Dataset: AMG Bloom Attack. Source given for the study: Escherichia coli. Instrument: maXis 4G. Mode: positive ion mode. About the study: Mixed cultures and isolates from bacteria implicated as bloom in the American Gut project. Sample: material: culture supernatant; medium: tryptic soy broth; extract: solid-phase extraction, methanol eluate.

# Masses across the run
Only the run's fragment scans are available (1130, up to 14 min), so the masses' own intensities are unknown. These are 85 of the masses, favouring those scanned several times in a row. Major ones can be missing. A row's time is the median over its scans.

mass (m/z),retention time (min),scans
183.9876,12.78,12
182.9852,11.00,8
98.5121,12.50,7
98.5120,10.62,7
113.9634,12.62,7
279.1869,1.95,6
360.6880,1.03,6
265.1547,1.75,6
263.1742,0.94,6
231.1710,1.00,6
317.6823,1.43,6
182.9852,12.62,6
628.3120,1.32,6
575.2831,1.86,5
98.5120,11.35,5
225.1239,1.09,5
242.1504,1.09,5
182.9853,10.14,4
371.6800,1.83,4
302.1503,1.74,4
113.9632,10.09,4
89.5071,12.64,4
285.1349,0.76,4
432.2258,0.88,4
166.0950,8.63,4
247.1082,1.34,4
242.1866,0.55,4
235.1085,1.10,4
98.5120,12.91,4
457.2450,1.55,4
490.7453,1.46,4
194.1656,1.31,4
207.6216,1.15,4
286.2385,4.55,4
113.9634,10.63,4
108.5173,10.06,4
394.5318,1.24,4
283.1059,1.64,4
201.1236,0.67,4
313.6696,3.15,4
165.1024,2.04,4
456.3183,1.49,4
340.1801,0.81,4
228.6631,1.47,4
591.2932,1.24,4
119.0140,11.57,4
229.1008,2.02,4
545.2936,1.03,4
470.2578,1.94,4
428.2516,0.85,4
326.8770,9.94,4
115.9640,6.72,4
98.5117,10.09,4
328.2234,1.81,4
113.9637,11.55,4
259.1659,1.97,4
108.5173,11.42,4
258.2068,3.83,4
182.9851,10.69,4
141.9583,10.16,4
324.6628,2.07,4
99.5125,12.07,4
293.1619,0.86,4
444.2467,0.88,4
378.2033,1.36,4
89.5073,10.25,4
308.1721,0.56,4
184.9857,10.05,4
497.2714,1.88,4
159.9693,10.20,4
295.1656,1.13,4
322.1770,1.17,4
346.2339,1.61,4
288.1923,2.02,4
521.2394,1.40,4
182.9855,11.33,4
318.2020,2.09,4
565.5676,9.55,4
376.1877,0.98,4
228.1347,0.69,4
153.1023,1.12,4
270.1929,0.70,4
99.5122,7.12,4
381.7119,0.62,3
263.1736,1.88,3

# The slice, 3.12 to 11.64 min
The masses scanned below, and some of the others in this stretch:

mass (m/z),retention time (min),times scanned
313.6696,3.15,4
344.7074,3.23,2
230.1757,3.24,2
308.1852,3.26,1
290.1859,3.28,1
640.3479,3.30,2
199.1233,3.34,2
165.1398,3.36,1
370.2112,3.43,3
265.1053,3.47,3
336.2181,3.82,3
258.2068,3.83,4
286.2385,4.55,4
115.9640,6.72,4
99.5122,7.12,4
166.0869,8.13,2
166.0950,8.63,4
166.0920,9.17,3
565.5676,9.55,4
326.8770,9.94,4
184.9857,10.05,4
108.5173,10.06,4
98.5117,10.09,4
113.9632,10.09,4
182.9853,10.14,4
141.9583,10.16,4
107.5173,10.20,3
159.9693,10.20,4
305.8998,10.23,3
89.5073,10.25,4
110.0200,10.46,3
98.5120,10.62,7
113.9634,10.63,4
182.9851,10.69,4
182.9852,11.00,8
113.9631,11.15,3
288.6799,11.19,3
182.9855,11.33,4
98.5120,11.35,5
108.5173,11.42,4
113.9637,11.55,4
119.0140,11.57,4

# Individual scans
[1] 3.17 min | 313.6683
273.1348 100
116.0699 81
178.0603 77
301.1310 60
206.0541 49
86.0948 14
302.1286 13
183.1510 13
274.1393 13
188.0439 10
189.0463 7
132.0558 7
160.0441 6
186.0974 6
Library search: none. Formula: undetermined.

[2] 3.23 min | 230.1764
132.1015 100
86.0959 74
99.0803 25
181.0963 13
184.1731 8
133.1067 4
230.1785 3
Likely formula C12H23NO3 ([M+H]+, ion C12H24NO3+). A better scan would help confirm this.
Peak formulas, by exact mass:
m/z 132.1015 C6H14NO2+ (loss of C6H10O)
m/z 99.0803 C6H11O+ (loss of C6H13NO2)
m/z 86.0959 C5H12N+ (loss of C7H12O3)

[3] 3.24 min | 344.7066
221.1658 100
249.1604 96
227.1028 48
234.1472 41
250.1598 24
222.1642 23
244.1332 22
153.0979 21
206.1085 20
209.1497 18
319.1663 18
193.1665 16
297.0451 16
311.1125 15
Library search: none. Formula: undetermined.

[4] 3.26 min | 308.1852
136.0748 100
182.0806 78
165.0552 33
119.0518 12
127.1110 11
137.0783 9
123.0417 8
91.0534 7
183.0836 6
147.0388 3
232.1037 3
[M+H]+ of C17H25NO4; best candidate, uncertain: Tyr-C8:0, CCCCCCCC(=O)NC(Cc1ccc(O)cc1)C(=O)O.
Chance of each structure for C17H25NO4 [M+H]+:
69% Tyr-C8:0, CCCCCCCC(=O)NC(Cc1ccc(O)cc1)C(=O)O
31% none of these
Peak formulas, by exact mass:
m/z 182.0806 C9H12NO3+ (loss of C8H14O)
m/z 165.0552 C9H9O3+ (loss of C8H17NO)
m/z 136.0748 C8H10NO+ (loss of C9H16O3)
m/z 127.1110 C8H15O+ (loss of C9H11NO3)
m/z 91.0534 C7H7+

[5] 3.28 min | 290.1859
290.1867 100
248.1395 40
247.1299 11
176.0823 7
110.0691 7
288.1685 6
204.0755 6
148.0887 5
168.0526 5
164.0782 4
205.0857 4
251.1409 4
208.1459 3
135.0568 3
Likely formula C16H23N3O2 ([M+H]+, ion C16H24N3O2+).
Peak formulas, by exact mass:
m/z 290.1867 C16H24N3O2+ precursor
m/z 248.1395 C13H18N3O2+ (loss of C3H6)
m/z 247.1299 C13H17N3O2+•
m/z 204.0755 C10H10N3O2+ (loss of C6H14)
m/z 176.0823 C9H10N3O+ (loss of C7H14O)
m/z 148.0887 C10H12O+•

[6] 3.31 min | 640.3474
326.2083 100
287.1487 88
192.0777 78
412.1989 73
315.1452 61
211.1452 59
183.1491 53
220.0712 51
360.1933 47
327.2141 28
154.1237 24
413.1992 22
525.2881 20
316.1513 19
Likely formula C32H45N7O7 ([M+H]+, ion C32H46N7O7+). Class: Carboxylic acids and derivatives.
Peak formulas, by exact mass:
m/z 525.2881 C23H39N7O7+•
m/z 412.1989 C21H26N5O4+
m/z 220.0712 C10H10N3O3+
m/z 211.1452 C11H19N2O2+
m/z 183.1491 C10H19N2O+

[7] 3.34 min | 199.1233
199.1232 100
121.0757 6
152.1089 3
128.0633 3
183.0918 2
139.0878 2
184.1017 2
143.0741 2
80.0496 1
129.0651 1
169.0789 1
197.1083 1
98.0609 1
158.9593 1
Likely formula C13H14N2 ([M+H]+, ion C13H15N2+).

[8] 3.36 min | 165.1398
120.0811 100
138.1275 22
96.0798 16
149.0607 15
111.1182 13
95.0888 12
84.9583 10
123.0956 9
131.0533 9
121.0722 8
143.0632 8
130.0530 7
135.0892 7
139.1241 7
Likely formula C10H16N2 ([M+H]+, ion C10H17N2+). A better scan would help confirm this.
Chance of each structure for C10H16N2 [M+H]+:
14% 4-[1-(dimethylamino)ethyl]aniline, CC(c1ccc(N)cc1)N(C)C
86% none of these
Peak formulas, by exact mass:
m/z 138.1275 C9H16N+ (loss of HCN)
m/z 120.0811 C8H10N+ (loss of C2H7N)
m/z 96.0798 C6H10N+ (loss of C4H7N)

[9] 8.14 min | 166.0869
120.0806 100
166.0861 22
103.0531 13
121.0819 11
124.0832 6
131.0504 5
C9H11NO2, seen as [M+H]+. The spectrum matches Phenylalanine, NC(Cc1ccccc1)C(=O)O (MSI level 2).
Peak formulas, by exact mass:
m/z 166.0861 C9H12NO2+ precursor
m/z 120.0806 C8H10N+ (loss of CH2O2)
m/z 103.0531 C8H7+ (loss of CH5NO2)

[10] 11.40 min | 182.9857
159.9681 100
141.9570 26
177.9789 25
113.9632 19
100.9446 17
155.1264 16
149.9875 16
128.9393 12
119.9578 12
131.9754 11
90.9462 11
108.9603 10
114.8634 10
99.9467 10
Likely inorganic or metal-containing ion. A better scan would help confirm this.

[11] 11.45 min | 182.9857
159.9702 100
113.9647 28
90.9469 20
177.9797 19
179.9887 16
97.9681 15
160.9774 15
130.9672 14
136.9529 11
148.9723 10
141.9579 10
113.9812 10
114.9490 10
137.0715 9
Likely inorganic or metal-containing ion. A better scan would help confirm this.

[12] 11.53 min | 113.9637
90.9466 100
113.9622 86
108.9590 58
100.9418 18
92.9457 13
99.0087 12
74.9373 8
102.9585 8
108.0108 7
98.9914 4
Likely inorganic or metal-containing ion.

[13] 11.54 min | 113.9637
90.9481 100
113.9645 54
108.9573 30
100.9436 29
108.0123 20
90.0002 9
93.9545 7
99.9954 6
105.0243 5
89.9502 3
Likely inorganic or metal-containing ion.

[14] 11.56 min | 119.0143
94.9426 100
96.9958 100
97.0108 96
Likely inorganic or metal-containing ion. A better scan would help confirm this.

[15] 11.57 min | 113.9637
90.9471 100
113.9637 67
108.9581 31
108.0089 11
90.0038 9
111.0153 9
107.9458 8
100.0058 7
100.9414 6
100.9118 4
Likely inorganic or metal-containing ion.

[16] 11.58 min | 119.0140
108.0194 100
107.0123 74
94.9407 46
Likely inorganic or metal-containing ion. A better scan would help confirm this.

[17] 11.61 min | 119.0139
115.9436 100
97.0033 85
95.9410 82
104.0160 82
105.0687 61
Likely inorganic or metal-containing ion. A better scan would help confirm this.

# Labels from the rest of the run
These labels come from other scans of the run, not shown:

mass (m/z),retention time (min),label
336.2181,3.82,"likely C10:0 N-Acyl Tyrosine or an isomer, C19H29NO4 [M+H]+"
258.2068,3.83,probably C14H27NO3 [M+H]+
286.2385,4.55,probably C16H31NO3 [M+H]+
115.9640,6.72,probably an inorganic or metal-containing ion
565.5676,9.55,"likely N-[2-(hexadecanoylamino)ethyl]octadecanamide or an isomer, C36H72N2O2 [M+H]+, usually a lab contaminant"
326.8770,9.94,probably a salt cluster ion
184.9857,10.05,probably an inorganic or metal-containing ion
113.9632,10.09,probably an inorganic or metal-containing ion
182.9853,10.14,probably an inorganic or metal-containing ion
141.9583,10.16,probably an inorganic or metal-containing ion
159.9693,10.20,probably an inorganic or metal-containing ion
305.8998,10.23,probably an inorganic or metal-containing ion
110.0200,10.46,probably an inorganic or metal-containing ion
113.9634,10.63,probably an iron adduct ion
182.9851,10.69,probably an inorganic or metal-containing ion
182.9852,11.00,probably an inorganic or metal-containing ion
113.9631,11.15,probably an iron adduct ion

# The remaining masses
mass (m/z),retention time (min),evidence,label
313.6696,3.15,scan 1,no label
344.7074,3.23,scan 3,no label
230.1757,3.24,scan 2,probably C12H23NO3 [M+H]+
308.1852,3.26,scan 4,"tentatively Tyr-C8:0, C17H25NO4 [M+H]+"
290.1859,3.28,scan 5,probably C16H23N3O2 [M+H]+
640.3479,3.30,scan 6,probably C32H45N7O7 [M+H]+
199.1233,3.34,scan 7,probably C13H14N2 [M+H]+
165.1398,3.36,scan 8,probably C10H16N2 [M+H]+
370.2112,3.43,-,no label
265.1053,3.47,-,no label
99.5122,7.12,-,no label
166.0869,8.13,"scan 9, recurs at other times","putatively Phenylalanine, C9H11NO2 [M+H]+ (perhaps background, or a peak's tail)"
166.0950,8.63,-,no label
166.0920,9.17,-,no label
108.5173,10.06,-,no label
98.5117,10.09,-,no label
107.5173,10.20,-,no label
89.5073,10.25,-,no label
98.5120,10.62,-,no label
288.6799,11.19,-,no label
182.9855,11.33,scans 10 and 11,probably an inorganic or metal-containing ion
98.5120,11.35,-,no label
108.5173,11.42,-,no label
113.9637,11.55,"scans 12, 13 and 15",probably an inorganic or metal-containing ion
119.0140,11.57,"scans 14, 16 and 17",probably an inorganic or metal-containing ion